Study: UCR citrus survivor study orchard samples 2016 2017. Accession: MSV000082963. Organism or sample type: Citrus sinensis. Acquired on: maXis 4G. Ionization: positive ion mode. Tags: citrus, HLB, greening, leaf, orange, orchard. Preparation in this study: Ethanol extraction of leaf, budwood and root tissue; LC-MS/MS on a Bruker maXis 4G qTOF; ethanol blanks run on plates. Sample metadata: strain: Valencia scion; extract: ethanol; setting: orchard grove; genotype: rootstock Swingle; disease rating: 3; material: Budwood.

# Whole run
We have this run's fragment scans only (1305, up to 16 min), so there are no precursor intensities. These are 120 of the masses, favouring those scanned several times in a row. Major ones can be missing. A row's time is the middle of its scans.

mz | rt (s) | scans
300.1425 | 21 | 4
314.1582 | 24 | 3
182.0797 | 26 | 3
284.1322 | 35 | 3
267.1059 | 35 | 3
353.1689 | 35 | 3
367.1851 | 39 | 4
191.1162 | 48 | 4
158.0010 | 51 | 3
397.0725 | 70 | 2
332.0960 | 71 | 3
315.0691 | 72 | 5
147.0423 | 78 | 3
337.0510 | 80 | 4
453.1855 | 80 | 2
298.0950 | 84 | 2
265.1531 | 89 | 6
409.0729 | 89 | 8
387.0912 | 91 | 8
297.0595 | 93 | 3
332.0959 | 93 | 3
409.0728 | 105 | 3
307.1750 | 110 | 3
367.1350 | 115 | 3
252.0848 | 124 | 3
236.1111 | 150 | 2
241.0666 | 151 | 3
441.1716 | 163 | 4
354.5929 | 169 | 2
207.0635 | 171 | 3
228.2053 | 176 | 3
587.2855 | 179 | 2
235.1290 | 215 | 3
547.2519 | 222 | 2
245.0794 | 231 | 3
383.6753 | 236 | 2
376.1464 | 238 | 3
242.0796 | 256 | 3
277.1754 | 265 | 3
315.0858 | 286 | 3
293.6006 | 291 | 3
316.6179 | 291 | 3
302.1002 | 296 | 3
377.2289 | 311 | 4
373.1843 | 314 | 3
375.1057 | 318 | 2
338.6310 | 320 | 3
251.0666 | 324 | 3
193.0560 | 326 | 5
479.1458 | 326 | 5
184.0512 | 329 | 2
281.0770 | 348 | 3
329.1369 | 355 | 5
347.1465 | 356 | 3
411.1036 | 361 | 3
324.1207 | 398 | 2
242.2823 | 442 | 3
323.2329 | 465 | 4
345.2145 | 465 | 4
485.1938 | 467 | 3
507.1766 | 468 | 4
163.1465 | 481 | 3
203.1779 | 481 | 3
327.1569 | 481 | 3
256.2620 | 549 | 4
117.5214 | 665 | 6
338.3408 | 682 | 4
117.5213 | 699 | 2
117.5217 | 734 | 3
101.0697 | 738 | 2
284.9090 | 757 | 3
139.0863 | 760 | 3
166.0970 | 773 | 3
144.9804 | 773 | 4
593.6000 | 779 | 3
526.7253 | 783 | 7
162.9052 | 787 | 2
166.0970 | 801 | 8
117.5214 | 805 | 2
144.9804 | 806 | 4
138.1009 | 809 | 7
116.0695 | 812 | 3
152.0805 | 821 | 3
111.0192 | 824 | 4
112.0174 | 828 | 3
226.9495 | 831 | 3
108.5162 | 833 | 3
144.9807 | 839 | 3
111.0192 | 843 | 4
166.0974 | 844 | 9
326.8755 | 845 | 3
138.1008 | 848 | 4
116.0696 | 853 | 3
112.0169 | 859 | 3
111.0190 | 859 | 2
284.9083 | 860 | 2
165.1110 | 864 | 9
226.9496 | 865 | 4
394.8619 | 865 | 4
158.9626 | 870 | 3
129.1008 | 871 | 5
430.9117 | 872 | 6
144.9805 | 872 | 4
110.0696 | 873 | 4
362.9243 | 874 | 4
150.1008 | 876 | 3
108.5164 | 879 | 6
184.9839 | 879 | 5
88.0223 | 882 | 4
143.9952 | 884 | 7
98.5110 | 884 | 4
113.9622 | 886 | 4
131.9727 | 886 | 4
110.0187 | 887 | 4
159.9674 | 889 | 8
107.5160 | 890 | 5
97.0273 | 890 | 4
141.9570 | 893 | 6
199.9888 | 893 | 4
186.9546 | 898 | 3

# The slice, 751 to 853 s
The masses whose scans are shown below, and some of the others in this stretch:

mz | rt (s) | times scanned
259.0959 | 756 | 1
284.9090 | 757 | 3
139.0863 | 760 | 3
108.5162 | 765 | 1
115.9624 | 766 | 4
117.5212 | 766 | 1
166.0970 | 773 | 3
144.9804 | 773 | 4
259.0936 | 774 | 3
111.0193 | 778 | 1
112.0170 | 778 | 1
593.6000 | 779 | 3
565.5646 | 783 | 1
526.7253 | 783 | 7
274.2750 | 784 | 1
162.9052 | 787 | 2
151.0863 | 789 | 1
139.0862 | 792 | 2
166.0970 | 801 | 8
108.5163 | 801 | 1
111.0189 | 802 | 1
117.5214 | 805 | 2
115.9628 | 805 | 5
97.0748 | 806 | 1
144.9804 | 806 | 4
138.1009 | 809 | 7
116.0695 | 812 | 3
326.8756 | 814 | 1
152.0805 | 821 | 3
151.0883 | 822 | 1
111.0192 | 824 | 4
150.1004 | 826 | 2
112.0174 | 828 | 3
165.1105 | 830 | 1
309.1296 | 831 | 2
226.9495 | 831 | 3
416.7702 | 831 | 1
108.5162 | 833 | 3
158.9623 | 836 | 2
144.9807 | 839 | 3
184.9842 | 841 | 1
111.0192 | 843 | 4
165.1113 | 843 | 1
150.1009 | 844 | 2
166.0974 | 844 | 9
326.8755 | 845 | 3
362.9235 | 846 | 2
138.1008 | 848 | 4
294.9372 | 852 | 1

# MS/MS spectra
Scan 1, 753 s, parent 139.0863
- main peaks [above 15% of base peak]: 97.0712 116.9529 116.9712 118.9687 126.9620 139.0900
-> Ion formula probably C7H11N2O+.

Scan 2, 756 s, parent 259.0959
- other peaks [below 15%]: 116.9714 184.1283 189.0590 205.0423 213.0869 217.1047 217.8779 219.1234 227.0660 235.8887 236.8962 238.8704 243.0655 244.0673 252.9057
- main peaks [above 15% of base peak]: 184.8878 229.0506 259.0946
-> Ion formula probably C15H15O4+.

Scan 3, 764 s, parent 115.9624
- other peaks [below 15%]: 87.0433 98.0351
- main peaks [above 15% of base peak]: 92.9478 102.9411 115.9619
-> Likely inorganic or metal-containing ion. This scan alone may not settle the call. (p = 0.78)

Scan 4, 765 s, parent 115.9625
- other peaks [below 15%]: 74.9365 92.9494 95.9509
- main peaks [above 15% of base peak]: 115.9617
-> Likely inorganic or metal-containing ion. This scan alone may not settle the call. (p = 0.78)

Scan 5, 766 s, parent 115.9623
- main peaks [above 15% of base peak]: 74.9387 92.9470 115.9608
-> Likely inorganic or metal-containing ion. (p = 0.80)

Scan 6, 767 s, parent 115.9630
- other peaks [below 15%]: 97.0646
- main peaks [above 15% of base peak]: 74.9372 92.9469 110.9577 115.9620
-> Likely inorganic or metal-containing ion. (p = 0.80)

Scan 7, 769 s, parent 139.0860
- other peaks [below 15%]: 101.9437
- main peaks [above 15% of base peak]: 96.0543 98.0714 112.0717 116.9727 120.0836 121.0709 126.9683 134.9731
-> The ion is C7H11N2O+. This scan alone may not settle the call.

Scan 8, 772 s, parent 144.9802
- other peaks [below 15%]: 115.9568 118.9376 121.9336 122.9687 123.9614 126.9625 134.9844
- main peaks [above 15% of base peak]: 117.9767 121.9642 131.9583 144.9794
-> Likely inorganic or metal-containing ion. (p = 0.80)

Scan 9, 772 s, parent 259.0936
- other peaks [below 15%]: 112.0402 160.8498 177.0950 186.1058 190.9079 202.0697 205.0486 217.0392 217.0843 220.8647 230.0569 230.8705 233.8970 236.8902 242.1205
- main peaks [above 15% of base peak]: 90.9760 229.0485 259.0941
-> Precursor loses C2H2O to 217.0843. By mass alone: 112.0402 C5H6NO2+.

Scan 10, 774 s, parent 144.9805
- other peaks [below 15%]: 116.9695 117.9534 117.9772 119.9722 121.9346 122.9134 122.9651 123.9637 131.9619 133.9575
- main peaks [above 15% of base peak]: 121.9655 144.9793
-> Likely inorganic or metal-containing ion. (p = 0.80)

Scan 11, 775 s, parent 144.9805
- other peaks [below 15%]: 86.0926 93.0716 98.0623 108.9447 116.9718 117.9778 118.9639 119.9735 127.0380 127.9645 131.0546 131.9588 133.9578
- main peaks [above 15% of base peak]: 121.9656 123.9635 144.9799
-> Likely inorganic or metal-containing ion. (p = 0.80)

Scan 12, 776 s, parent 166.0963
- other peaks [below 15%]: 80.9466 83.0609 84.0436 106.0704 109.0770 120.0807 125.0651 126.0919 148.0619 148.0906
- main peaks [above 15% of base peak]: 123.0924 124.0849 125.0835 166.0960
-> Ion formula probably C8H12N3O+. This scan alone may not settle the call.

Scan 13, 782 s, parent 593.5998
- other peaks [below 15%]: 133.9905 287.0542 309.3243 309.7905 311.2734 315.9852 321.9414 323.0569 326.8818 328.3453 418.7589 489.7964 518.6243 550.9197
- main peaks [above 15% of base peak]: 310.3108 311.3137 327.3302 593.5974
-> Ion formula probably C38H77N2O2+. This spectrum alone may not be enough to confirm it. (p = 0.53).
Candidates for C38H76N2O2 [M+H]+, with the chance of each: CCCCCCCCCCCCCCCCCC(=O)NCCNC(=O)CCCCCCCCCCCCCCCCC: 0.32; something else: 0.68
Annotated peaks: 309.3243: C20H41N2+; 310.3108: C20H40NO+; 593.5974: C38H77N2O2+ precursor

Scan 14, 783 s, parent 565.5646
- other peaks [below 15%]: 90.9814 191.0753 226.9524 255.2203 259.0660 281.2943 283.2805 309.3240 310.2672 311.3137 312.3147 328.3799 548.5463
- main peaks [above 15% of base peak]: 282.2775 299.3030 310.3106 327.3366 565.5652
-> Likely N-[2-(hexadecanoylamino)ethyl]octadecanamide, CCCCCCCCCCCCCCCCCC(=O)NCCNC(=O)CCCCCCCCCCCCCCC or a close isomer (C36H72N2O2, [M+H]+). (p = 0.72).
Annotated peaks: 281.2943: C18H37N2+; 282.2775: C18H36NO+; 299.3030: C18H39N2O+; 309.3240: C20H41N2+; 310.3106: C20H40NO+; 327.3366: C20H43N2O+; 565.5652: C36H73N2O2+ precursor

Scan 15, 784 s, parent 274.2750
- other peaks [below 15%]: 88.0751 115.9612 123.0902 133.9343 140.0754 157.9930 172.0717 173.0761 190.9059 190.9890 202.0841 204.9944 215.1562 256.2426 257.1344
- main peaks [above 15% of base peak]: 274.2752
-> Ion formula probably C16H36NO2+. This scan alone may not settle the call.

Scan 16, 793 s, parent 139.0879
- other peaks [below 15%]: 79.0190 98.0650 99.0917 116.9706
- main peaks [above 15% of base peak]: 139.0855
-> Ion formula probably C7H11N2O+. This scan alone may not settle the call.

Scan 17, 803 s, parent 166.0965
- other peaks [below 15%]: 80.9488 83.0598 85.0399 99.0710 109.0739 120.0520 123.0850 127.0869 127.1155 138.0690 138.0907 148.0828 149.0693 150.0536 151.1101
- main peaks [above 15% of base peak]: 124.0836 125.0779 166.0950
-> Precursor loses NH3 to 149.0693. By mass alone: 85.0399 C3H5N2O+.

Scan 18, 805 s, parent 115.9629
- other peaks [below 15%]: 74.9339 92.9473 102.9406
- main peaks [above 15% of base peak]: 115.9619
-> Likely inorganic or metal-containing ion. This scan alone may not settle the call. (p = 0.76)

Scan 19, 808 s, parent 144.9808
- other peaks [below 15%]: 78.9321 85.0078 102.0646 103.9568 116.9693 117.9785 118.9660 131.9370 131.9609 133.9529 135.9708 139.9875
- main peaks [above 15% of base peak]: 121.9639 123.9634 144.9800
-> Likely inorganic or metal-containing ion. (p = 0.80)

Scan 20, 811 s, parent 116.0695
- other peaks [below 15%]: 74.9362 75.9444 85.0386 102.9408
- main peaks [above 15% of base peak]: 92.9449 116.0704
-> The ion is C5H10NO2+. This scan alone may not settle the call.

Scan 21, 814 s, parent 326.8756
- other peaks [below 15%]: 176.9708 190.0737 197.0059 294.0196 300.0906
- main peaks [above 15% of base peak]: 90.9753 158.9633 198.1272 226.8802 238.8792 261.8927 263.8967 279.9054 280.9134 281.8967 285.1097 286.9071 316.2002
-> Likely inorganic or metal-containing ion. This scan alone may not settle the call. (p = 0.78)

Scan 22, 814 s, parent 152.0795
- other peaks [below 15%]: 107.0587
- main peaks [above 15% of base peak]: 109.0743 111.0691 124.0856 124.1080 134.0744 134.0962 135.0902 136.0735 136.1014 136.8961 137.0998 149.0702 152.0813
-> Precursor loses CO to 124.0856, HNCO to 109.0743, CH3NO to 107.0587.

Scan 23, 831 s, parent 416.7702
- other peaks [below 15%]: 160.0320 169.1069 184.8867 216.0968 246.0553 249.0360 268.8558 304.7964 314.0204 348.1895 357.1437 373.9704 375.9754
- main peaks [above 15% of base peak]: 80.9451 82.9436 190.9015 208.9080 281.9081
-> Likely inorganic or metal-containing ion. This scan alone may not settle the call. (p = 0.73)

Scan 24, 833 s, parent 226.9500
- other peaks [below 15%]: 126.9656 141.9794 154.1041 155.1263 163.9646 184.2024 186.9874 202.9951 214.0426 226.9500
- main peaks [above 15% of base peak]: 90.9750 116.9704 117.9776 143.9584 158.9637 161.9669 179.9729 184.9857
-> Likely salt cluster ion. (p = 0.80)

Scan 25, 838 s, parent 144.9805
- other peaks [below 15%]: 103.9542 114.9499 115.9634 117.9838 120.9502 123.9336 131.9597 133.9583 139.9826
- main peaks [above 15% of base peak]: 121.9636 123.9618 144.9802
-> Likely inorganic or metal-containing ion. (p = 0.80)

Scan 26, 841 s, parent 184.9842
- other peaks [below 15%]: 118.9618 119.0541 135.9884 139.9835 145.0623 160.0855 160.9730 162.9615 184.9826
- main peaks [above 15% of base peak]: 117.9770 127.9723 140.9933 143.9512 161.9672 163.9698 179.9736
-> Likely inorganic or metal-containing ion. This scan alone may not settle the call. (p = 0.71)

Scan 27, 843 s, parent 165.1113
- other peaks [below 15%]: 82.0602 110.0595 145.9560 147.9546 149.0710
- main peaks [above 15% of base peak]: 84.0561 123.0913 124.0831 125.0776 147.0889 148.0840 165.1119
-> Ion formula probably C6H14N4Na+. This spectrum alone may not be enough to confirm it.

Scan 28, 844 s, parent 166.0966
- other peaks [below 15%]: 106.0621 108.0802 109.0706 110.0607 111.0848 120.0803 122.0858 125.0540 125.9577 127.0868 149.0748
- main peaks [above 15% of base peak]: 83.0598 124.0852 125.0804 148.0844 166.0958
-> The ion is C8H12N3O+. This scan alone may not settle the call.

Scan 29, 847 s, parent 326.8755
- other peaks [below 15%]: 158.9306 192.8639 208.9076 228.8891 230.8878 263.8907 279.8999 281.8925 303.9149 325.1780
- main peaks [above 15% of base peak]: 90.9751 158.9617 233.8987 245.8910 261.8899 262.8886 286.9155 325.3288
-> Likely inorganic or metal-containing ion. This scan alone may not settle the call. (p = 0.76)

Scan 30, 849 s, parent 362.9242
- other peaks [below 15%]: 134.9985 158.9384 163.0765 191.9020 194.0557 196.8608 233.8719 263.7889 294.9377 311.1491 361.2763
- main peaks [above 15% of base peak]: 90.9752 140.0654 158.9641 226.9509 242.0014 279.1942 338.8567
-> Likely salt cluster ion. This scan alone may not settle the call. (p = 0.75)

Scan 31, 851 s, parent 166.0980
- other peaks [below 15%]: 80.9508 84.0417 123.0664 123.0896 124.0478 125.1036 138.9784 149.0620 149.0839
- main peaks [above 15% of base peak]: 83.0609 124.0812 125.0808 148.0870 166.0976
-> The ion is C8H12N3O+. This scan alone may not settle the call.

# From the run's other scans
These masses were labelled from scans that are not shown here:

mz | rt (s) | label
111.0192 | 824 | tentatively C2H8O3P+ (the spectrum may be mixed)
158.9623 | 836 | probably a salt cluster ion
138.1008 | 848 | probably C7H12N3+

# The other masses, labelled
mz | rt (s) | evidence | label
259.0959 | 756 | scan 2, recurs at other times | tentatively C15H15O4+ (perhaps background, or a peak's tail)
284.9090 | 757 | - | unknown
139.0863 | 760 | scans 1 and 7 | tentatively C7H11N2O+
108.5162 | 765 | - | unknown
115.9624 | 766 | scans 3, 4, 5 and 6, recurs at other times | probably an inorganic or metal-containing ion (perhaps background, or a peak's tail)
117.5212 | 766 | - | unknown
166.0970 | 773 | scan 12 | tentatively C8H12N3O+
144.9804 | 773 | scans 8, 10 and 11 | probably an inorganic or metal-containing ion
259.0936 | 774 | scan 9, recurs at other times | unknown (perhaps background, or a peak's tail)
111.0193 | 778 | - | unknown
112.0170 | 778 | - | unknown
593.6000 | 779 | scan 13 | tentatively C38H77N2O2+
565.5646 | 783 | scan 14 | likely N-[2-(hexadecanoylamino)ethyl]octadecanamide or an isomer, C36H72N2O2 [M+H]+, usually a lab contaminant
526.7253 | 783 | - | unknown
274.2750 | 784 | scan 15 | tentatively C16H36NO2+
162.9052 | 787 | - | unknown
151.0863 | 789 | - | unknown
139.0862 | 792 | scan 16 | tentatively C7H11N2O+
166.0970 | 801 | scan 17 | unknown
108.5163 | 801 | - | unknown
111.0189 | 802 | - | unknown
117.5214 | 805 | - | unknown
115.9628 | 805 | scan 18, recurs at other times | probably an inorganic or metal-containing ion (perhaps background, or a peak's tail)
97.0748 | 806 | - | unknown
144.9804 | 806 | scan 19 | probably an inorganic or metal-containing ion
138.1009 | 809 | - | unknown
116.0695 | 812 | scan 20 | probably C5H10NO2+
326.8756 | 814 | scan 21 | probably an inorganic or metal-containing ion
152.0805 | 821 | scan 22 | unknown
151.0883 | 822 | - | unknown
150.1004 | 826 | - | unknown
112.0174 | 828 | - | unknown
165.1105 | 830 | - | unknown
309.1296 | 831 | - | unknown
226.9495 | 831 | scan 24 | probably a salt cluster ion
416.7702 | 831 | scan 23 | probably an inorganic or metal-containing ion
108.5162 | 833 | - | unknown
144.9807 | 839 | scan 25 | probably an inorganic or metal-containing ion
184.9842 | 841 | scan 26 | probably an inorganic or metal-containing ion
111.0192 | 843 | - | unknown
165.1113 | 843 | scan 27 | tentatively C6H14N4Na+
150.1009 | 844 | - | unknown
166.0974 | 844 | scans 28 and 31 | probably C8H12N3O+
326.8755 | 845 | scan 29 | probably an inorganic or metal-containing ion
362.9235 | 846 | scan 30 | probably a salt cluster ion
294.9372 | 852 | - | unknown